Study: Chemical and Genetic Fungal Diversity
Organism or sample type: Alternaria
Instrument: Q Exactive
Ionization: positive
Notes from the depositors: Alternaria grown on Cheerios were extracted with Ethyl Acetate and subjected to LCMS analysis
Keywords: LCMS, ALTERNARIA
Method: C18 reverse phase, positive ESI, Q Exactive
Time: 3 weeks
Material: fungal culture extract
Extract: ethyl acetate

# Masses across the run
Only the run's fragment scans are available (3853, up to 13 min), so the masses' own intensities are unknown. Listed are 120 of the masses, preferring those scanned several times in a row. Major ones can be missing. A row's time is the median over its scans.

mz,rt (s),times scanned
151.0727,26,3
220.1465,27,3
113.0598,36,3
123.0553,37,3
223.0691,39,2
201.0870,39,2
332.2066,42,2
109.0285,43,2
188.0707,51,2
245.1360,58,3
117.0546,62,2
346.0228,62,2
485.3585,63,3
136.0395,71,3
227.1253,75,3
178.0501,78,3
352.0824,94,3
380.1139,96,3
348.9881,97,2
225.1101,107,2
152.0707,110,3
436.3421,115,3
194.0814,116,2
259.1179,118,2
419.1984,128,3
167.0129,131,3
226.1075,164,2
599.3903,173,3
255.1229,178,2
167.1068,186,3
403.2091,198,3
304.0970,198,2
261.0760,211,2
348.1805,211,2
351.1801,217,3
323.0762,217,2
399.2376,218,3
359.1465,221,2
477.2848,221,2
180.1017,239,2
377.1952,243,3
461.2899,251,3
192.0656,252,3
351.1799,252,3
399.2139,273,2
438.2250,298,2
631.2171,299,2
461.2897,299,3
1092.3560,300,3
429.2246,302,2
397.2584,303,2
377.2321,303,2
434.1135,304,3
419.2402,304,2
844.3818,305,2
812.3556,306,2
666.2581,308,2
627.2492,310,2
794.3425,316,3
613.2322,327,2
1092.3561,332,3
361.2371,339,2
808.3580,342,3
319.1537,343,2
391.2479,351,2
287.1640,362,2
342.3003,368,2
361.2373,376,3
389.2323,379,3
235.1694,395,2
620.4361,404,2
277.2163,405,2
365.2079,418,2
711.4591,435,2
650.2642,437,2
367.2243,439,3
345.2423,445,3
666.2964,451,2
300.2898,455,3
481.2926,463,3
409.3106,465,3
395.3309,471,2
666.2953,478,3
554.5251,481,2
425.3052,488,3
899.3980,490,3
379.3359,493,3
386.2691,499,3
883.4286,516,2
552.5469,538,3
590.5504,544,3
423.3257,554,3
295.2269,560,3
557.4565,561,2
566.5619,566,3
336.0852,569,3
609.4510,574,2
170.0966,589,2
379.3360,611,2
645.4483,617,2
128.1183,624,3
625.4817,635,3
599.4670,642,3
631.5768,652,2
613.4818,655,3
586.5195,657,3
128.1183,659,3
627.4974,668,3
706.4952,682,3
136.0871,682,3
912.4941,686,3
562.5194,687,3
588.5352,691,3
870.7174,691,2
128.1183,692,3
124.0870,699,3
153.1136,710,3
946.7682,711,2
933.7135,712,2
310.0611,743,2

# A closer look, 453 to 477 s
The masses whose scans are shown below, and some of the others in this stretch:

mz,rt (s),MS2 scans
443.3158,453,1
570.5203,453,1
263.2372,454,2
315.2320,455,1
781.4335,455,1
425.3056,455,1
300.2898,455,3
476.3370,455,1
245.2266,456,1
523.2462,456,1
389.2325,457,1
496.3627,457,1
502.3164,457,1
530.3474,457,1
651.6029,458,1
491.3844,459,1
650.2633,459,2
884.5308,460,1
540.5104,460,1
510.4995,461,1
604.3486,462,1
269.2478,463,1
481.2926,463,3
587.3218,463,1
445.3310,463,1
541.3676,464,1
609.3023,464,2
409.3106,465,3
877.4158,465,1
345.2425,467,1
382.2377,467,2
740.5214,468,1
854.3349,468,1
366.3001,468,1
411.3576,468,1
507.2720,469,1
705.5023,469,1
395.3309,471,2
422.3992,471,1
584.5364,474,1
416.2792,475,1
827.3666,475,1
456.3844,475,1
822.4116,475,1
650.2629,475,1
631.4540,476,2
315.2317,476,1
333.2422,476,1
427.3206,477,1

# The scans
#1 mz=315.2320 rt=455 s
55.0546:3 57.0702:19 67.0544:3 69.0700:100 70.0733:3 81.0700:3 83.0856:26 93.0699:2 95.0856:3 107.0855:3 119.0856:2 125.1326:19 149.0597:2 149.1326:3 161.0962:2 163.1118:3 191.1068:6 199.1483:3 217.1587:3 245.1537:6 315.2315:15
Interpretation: The ion is C21H31O2+.
Peak formulas, by exact mass: 315.2315 = precursor; 245.1537 = C16H21O2+ loss of C5H10; 191.1068 = C12H15O2+ loss of C9H16; 125.1326 = C9H17+ loss of C12H14O2; 83.0856 = C6H11+; 69.0700 = C5H9+; 57.0702 = C4H9+

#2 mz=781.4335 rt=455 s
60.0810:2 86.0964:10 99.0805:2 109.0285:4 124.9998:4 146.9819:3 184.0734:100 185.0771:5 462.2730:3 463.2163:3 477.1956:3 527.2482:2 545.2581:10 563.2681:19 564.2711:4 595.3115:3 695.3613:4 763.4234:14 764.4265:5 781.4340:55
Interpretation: Mass differences fit H2O to 763.4234. Fragments with one fitting formula: 86.0964 C5H12N+.

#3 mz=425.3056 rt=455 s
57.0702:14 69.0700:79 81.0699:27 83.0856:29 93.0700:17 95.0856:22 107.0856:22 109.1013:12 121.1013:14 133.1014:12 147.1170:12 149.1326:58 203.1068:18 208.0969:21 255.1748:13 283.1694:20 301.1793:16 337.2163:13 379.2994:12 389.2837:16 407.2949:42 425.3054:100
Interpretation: The ion is C28H41O3+.
Peak formulas, by exact mass: 425.3054 = precursor; 407.2949 = C28H39O2+ loss of H2O; 389.2837 = C28H37O+ loss of 2 H2O; 379.2994 = C27H39O+ loss of CH2O2; 337.2163 = C23H29O2+ loss of C5H12O; 301.1793 = C19H25O3+ loss of C9H16; 283.1694 = C19H23O2+ loss of C9H18O; 255.1748 = C18H23O+ loss of C10H18O2; 203.1068 = C13H15O2+; 149.1326 = C11H17+; 147.1170 = C11H15+; 133.1014 = C10H13+; 109.1013 = C8H13+; 107.0856 = C8H11+; 95.0856 = C7H11+; 93.0700 = C7H9+; 83.0856 = C6H11+; 81.0699 = C6H9+; 69.0700 = C5H9+; 57.0702 = C4H9+

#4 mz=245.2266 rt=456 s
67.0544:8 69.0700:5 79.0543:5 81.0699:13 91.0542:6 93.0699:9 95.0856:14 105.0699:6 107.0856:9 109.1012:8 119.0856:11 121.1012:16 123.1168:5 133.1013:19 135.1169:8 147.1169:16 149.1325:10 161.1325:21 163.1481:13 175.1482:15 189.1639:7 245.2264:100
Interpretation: The ion is C18H29+.
Peak formulas, by exact mass: 245.2264 = precursor; 189.1639 = C14H21+ loss of C4H8; 175.1482 = C13H19+ loss of C5H10; 163.1481 = C12H19+ loss of C6H10; 161.1325 = C12H17+ loss of C6H12; 149.1325 = C11H17+ loss of C7H12; 147.1169 = C11H15+ loss of C7H14; 135.1169 = C10H15+ loss of C8H14; 133.1013 = C10H13+ loss of C8H16; 123.1168 = C9H15+ loss of C9H14; 119.0856 = C9H11+ loss of C9H18; 109.1012 = C8H13+ loss of C10H16; 107.0856 = C8H11+ loss of C10H18; 105.0699 = C8H9+ loss of C10H20; 95.0856 = C7H11+ loss of C11H18; 93.0699 = C7H9+ loss of C11H20; 91.0542 = C7H7+ loss of C11H22; 81.0699 = C6H9+ loss of C12H20; 79.0543 = C6H7+ loss of C12H22; 69.0700 = C5H9+ loss of C13H20; 67.0544 = C5H7+ loss of C13H22

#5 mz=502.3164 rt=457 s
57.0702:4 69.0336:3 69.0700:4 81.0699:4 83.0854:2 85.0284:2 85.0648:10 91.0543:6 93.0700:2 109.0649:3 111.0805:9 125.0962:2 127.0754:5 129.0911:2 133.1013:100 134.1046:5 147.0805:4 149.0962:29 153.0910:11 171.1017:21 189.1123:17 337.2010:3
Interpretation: C29H40O6, [M+NH4]+: OC(CO)C1OC(c2ccc(CCC)cc2)OC2C(CCC)OC(c3ccc(CCC)cc3)OC12 or an isomer (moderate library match). Class: Benzenoids > Benzene and substituted derivatives.
Peak formulas, by exact mass: 189.1123 = C9H17O4+; 171.1017 = C9H15O3+; 153.0910 = C9H13O2+; 149.0962 = C10H13O+; 147.0805 = C10H11O+; 133.1013 = C10H13+; 109.0649 = C7H9O+; 91.0543 = C7H7+; 85.0648 = C5H9O+

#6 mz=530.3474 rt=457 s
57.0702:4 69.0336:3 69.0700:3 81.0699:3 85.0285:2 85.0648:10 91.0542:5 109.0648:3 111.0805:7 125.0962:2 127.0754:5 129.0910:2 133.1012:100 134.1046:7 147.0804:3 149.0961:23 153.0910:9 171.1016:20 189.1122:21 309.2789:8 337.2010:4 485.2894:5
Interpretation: The ion is C31H48NO6+. Likely class: Benzene and substituted derivatives.
Peak formulas, by exact mass: 485.2894 = C29H41O6+ loss of C2H7N; 337.2010 = C19H29O5+ loss of C12H19NO; 309.2789 = C20H37O2+; 189.1122 = C9H17O4+; 171.1016 = C9H15O3+; 153.0910 = C9H13O2+; 149.0961 = C10H13O+; 133.1012 = C10H13+; 127.0754 = C7H11O2+; 111.0805 = C7H11O+; 91.0542 = C7H7+; 85.0648 = C5H9O+

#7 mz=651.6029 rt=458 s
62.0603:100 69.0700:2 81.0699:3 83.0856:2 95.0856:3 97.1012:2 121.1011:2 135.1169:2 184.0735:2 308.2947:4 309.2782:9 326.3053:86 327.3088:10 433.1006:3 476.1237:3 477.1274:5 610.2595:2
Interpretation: The ion is C40H79N2O4+. Likely class: Organonitrogen compounds.
Peak formulas, by exact mass: 326.3053 = C20H40NO2+; 309.2782 = C20H37O2+; 62.0603 = C2H8NO+

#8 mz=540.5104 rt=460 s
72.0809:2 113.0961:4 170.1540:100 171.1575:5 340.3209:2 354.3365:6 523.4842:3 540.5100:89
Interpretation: Best ion formula, uncertain: C32H66N3O3+.
Peak formulas, by exact mass: 540.5100 = precursor; 354.3365 = C22H44NO2+ loss of C10H22N2O; 170.1540 = C10H20NO+; 113.0961 = C7H13O+

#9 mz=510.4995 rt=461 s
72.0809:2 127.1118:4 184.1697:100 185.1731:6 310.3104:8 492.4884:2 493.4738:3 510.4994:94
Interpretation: Likely formula C31H63N3O2 ([M+H]+, ion C31H64N3O2+). Likely class: Fatty Acyls.
Peak formulas, by exact mass: 510.4994 = precursor; 310.3104 = C20H40NO+; 184.1697 = C11H22NO+; 127.1118 = C8H15O+
Possible structures for C31H63N3O2 [M+H]+ (probability): CCCCCCCCCCCCCCCC(=O)NCCCCNCCCNC(=O)CCCCCCC (in silico): 20%; other: 80%

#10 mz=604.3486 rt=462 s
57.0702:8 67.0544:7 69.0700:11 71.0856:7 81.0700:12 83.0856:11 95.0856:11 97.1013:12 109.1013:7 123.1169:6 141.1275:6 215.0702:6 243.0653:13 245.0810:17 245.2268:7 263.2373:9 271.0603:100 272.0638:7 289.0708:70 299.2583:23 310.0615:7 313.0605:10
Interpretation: Best ion formula, uncertain: C33H50NO9+.
Peak formulas, by exact mass: 299.2583 = C18H35O3+; 289.0708 = C15H13O6+; 271.0603 = C15H11O5+; 263.2373 = C18H31O+; 245.2268 = C18H29+; 245.0810 = C14H13O4+; 243.0653 = C14H11O4+; 215.0702 = C13H11O3+; 141.1275 = C9H17O+; 123.1169 = C9H15+; 109.1013 = C8H13+; 97.1013 = C7H13+; 95.0856 = C7H11+; 83.0856 = C6H11+; 81.0700 = C6H9+; 71.0856 = C5H11+; 69.0700 = C5H9+; 67.0544 = C5H7+; 57.0702 = C4H9+

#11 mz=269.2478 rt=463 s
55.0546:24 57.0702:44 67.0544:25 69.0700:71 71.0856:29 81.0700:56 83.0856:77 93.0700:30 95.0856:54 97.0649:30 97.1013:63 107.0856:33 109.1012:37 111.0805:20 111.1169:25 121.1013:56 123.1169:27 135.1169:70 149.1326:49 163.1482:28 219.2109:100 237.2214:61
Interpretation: The ion is C17H33O2+.
Peak formulas, by exact mass: 237.2214 = C16H29O+ loss of CH4O; 219.2109 = C16H27+; 135.1169 = C10H15+; 123.1169 = C9H15+ loss of C8H18O2; 111.1169 = C8H15+ loss of C9H18O2; 111.0805 = C7H11O+ loss of C10H22O; 109.1012 = C8H13+ loss of C9H20O2; 107.0856 = C8H11+; 97.1013 = C7H13+ loss of C10H20O2; 97.0649 = C6H9O+ loss of C11H24O; 95.0856 = C7H11+ loss of C10H22O2; 93.0700 = C7H9+; 83.0856 = C6H11+ loss of C11H22O2; 81.0700 = C6H9+ loss of C11H24O2; 71.0856 = C5H11+ loss of C12H22O2; 69.0700 = C5H9+; 67.0544 = C5H7+; 57.0702 = C4H9+; 55.0546 = C4H7+
Possible structures for C17H34O3 [M+H-H2O]+ (probability): methyl 7-hydroxyhexadecanoate, CCCCCCCCCC(O)CCCCCC(=O)OC: 7%; methyl 10-hydroxyhexadecanoate, CCCCCCC(O)CCCCCCCCC(=O)OC: 7%; methyl 8-hydroxyhexadecanoate, CCCCCCCCC(O)CCCCCCC(=O)OC: 6%; methyl 6-hydroxyhexadecanoate, CCCCCCCCCCC(O)CCCCC(=O)OC: 5%; methyl 9-hydroxyhexadecanoate, CCCCCCCC(O)CCCCCCCC(=O)OC: 3%; other: 72%

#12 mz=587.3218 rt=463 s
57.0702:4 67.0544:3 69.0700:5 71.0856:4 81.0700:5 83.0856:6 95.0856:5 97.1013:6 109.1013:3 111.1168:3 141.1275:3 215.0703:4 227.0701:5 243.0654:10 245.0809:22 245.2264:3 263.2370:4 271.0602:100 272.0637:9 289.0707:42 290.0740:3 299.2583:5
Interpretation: The ion is C33H47O9+.
Peak formulas, by exact mass: 299.2583 = C18H35O3+; 289.0707 = C15H13O6+; 271.0602 = C15H11O5+; 245.0809 = C14H13O4+; 243.0654 = C14H11O4+; 227.0701 = C14H11O3+; 215.0703 = C13H11O3+; 97.1013 = C7H13+; 95.0856 = C7H11+; 83.0856 = C6H11+; 81.0700 = C6H9+; 71.0856 = C5H11+; 69.0700 = C5H9+; 57.0702 = C4H9+

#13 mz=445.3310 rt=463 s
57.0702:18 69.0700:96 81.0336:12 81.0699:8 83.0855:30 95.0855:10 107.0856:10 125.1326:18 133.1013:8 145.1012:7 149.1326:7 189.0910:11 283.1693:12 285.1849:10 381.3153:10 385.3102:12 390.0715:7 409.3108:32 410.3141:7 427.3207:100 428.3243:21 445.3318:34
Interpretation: The ion is C28H45O4+.
Peak formulas, by exact mass: 445.3318 = precursor; 427.3207 = C28H43O3+ loss of H2O; 409.3108 = C28H41O2+ loss of 2 H2O; 385.3102 = C26H41O2+ loss of C2H4O2; 381.3153 = C27H41O+ loss of CH2O2 + H2O; 285.1849 = C19H25O2+ loss of C9H20O2; 189.0910 = C12H13O2+; 149.1326 = C11H17+; 145.1012 = C11H13+; 133.1013 = C10H13+; 125.1326 = C9H17+; 107.0856 = C8H11+; 95.0855 = C7H11+; 83.0855 = C6H11+; 81.0699 = C6H9+; 81.0336 = C5H5O+; 69.0700 = C5H9+; 57.0702 = C4H9+

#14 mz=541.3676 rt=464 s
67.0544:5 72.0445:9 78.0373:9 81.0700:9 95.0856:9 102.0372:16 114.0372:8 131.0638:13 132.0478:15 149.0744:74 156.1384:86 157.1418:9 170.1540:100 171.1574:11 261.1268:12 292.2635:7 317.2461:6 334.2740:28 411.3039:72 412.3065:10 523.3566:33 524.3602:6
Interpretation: Likely formula C29H52N2O5S ([M+H]+, ion C29H53N2O5S+). Likely class: Fatty Acyls.
Peak formulas, by exact mass: 523.3566 = C29H51N2O4S+ loss of H2O; 411.3039 = C23H43N2O2S+ loss of C6H10O3; 334.2740 = C21H36NO2+; 292.2635 = C19H34NO+; 170.1540 = C10H20NO+; 156.1384 = C9H18NO+; 149.0744 = C5H13N2OS+; 132.0478 = C5H10NOS+; 131.0638 = C5H11N2S+; 114.0372 = C5H8NS+; 102.0372 = C4H8NS+; 95.0856 = C7H11+; 81.0700 = C6H9+; 78.0373 = C2H8NS+; 72.0445 = C3H6NO+; 67.0544 = C5H7+
Possible structures for C29H52N2O5S [M+H]+ (probability): CCCCCC=CCC=CCCCCCCCC(=O)SCCNC(=O)CCNC(=O)C(O)C(C)(C)CO (in silico): 21%; other: 79%

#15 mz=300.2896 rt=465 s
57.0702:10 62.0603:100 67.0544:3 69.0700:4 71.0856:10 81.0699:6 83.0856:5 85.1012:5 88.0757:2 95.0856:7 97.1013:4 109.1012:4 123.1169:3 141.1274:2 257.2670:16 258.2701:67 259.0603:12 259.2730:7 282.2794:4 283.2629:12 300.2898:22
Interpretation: NAE 16:0, C18H37NO2, [M+H]+; N-acylethanolamine by its class-specific fragments.
Peak formulas, by exact mass: 300.2898 = precursor; 283.2629 = C18H35O2+ loss of NH3; 282.2794 = C18H36NO+ loss of H2O; 109.1012 = C8H13+; 95.0856 = C7H11+; 85.1012 = C6H13+; 83.0856 = C6H11+; 81.0699 = C6H9+; 71.0856 = C5H11+; 69.0700 = C5H9+; 62.0603 = C2H8NO+; 57.0702 = C4H9+

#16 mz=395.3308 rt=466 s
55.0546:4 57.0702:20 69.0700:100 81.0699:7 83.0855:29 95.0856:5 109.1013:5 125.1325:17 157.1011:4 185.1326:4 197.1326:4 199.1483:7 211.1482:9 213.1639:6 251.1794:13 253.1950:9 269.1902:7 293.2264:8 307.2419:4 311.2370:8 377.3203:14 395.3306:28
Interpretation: The ion is C28H43O+. Likely class: Steroids and steroid derivatives.
Peak formulas, by exact mass: 395.3306 = precursor; 377.3203 = C28H41+ loss of H2O; 311.2370 = C22H31O+ loss of C6H12; 293.2264 = C22H29+ loss of C6H14O; 269.1902 = C19H25O+ loss of C9H18; 253.1950 = C19H25+ loss of C9H18O; 251.1794 = C19H23+ loss of C9H20O; 213.1639 = C16H21+ loss of C12H22O; 211.1482 = C16H19+ loss of C12H24O; 199.1483 = C15H19+ loss of C13H24O; 197.1326 = C15H17+ loss of C13H26O; 185.1326 = C14H17+; 125.1325 = C9H17+; 109.1013 = C8H13+; 95.0856 = C7H11+; 83.0855 = C6H11+; 81.0699 = C6H9+; 69.0700 = C5H9+; 57.0702 = C4H9+

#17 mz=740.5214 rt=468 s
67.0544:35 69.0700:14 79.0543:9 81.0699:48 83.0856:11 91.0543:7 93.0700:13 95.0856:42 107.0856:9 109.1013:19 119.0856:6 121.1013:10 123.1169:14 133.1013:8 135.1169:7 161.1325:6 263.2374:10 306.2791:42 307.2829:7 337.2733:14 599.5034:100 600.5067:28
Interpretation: Fragments are those of a phosphatidylethanolamine. Mass fits PE 36:4, C41H74NO8P, as [M+H]+. Sum composition; the individual chains are not resolved.
Peak formulas, by exact mass: 599.5034 = C39H67O4+ loss of C2H8NO4P; 337.2733 = C21H37O3+; 306.2791 = C20H36NO+; 263.2374 = C18H31O+; 161.1325 = C12H17+; 135.1169 = C10H15+; 133.1013 = C10H13+; 123.1169 = C9H15+; 119.0856 = C9H11+; 109.1013 = C8H13+; 107.0856 = C8H11+; 95.0856 = C7H11+; 93.0700 = C7H9+; 91.0543 = C7H7+; 83.0856 = C6H11+; 81.0699 = C6H9+; 79.0543 = C6H7+; 69.0700 = C5H9+; 67.0544 = C5H7+

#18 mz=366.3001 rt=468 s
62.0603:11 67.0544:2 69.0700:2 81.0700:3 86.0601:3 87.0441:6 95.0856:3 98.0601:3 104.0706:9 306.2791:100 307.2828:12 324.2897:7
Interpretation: Likely formula C22H39NO3 ([M+H]+, ion C22H40NO3+). Likely class: Fatty Acyls.
Peak formulas, by exact mass: 324.2897 = C20H38NO2+ loss of C2H2O; 306.2791 = C20H36NO+ loss of C2H4O2; 104.0706 = C4H10NO2+; 87.0441 = C4H7O2+; 62.0603 = C2H8NO+
Possible structures for C22H39NO3 [M+H]+ (probability): CCCCCC=CCC=CCCCCCCCC(=O)NCCOC(C)=O (in silico): 22%; other: 78%

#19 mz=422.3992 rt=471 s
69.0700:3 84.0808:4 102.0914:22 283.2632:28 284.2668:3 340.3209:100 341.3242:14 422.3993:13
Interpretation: The ion is C27H52NO2+.
Peak formulas, by exact mass: 422.3993 = precursor; 340.3209 = C21H42NO2+ loss of C6H10; 283.2632 = C18H35O2+ loss of C9H17N; 102.0914 = C5H12NO+; 84.0808 = C5H10N+

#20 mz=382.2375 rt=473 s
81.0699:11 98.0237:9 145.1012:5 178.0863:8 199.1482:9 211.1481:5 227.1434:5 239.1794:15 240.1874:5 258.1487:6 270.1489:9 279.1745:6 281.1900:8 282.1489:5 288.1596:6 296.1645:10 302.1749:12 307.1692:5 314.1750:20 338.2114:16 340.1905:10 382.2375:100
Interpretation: The ion is C24H32NO3+.
Peak formulas, by exact mass: 382.2375 = precursor; 340.1905 = C21H26NO3+ loss of C3H6; 338.2114 = C22H28NO2+ loss of C2H4O; 314.1750 = C19H24NO3+ loss of C5H8; 307.1692 = C21H23O2+ loss of C3H9NO; 302.1749 = C18H24NO3+ loss of C6H8; 296.1645 = C19H22NO2+ loss of C5H10O; 288.1596 = C17H22NO3+ loss of C7H10; 282.1489 = C18H20NO2+ loss of C6H12O; 281.1900 = C20H25O+ loss of C4H7NO2; 279.1745 = C20H23O+ loss of C4H9NO2; 270.1489 = C17H20NO2+ loss of C7H12O; 258.1487 = C16H20NO2+ loss of C8H12O; 240.1874 = C18H24+•; 239.1794 = C18H23+ loss of C6H9NO3; 227.1434 = C16H19O+ loss of C8H13NO2; 211.1481 = C16H19+ loss of C8H13NO3; 199.1482 = C15H19+ loss of C9H13NO3; 178.0863 = C10H12NO2+; 145.1012 = C11H13+; 98.0237 = C4H4NO2+; 81.0699 = C6H9+

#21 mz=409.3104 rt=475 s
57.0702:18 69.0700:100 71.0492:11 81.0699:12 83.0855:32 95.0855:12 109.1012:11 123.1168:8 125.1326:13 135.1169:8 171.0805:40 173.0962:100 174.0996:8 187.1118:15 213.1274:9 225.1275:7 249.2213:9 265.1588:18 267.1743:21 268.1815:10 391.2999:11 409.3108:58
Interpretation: Best ion formula, uncertain: C28H41O2+.
Peak formulas, by exact mass: 409.3108 = precursor; 391.2999 = C28H39O+ loss of H2O; 267.1743 = C19H23O+ loss of C9H18O; 265.1588 = C19H21O+ loss of C9H20O; 249.2213 = C17H29O+ loss of C11H12O; 225.1275 = C16H17O+ loss of C12H24O; 213.1274 = C15H17O+ loss of C13H24O; 187.1118 = C13H15O+; 173.0962 = C12H13O+; 171.0805 = C12H11O+; 135.1169 = C10H15+; 125.1326 = C9H17+; 123.1168 = C9H15+; 109.1012 = C8H13+; 95.0855 = C7H11+; 83.0855 = C6H11+; 81.0699 = C6H9+; 71.0492 = C4H7O+; 69.0700 = C5H9+; 57.0702 = C4H9+

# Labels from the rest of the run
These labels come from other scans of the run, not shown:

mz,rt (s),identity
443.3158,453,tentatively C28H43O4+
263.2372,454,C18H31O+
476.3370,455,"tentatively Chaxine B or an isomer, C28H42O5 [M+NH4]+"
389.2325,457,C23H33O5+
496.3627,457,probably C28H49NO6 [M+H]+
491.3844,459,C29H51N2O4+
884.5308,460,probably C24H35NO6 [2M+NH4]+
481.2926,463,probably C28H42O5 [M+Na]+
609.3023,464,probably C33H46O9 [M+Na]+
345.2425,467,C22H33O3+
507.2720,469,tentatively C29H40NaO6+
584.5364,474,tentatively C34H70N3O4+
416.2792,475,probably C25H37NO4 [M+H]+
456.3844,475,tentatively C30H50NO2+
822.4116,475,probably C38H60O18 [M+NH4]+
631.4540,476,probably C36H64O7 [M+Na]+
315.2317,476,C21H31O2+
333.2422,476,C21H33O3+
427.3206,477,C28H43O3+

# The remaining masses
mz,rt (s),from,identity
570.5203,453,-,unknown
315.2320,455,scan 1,C21H31O2+
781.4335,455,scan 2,unknown
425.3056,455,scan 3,C28H41O3+
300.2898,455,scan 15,"NAE 16:0, C18H37NO2 [M+H]+"
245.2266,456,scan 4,C18H29+
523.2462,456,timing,probably [M+K]+ of the molecule that gives 502.3164 (C29H40O6)
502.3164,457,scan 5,"tentatively CCCc1ccc(C2OC(C(O)CO)C3OC(c4ccc(CCC)cc4)OC(CCC)C3O2)cc1 or an isomer, C29H40O6 [M+NH4]+"
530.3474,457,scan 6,C31H48NO6+
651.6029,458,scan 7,C40H79N2O4+
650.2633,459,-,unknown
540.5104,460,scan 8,tentatively C32H66N3O3+
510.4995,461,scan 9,probably C31H63N3O2 [M+H]+
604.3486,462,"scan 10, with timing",probably [M+NH4]+ of the molecule that gives 609.3023 (C33H46O9)
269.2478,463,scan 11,C17H33O2+
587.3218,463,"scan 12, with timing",probably [M+H]+ of the molecule that gives 609.3023 (C33H46O9)
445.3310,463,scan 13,C28H45O4+
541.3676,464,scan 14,probably C29H52N2O5S [M+H]+
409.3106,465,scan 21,tentatively C28H41O2+
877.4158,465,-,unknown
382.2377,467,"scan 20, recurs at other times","C24H32NO3+ (perhaps background, or a peak's tail)"
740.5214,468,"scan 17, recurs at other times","PE 36:4, C41H74NO8P [M+H]+ (perhaps background, or a peak's tail)"
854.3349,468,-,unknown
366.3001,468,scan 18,probably C22H39NO3 [M+H]+
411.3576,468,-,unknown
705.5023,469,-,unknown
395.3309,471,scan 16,C28H43O+
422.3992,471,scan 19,C27H52NO2+
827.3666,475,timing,probably [M+Na]+ of the molecule that gives 822.4116 (C38H60O18)
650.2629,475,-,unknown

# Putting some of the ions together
- At 457 s, 2 masses probably come from one molecule, tentatively CCCc1ccc(C2OC(C(O)CO)C3OC(c4ccc(CCC)cc4)OC(CCC)C3O2)cc1 or an isomer (C29H40O6): 502.3164 [M+NH4]+ and 523.2462 [M+K]+.
- At 464 s, 3 masses probably come from one molecule, C33H46O9: 609.3023 [M+Na]+, 587.3218 [M+H]+ and 604.3486 [M+NH4]+.
- At 475 s, 2 masses probably come from one molecule, C38H60O18: 822.4116 [M+NH4]+ and 827.3666 [M+Na]+.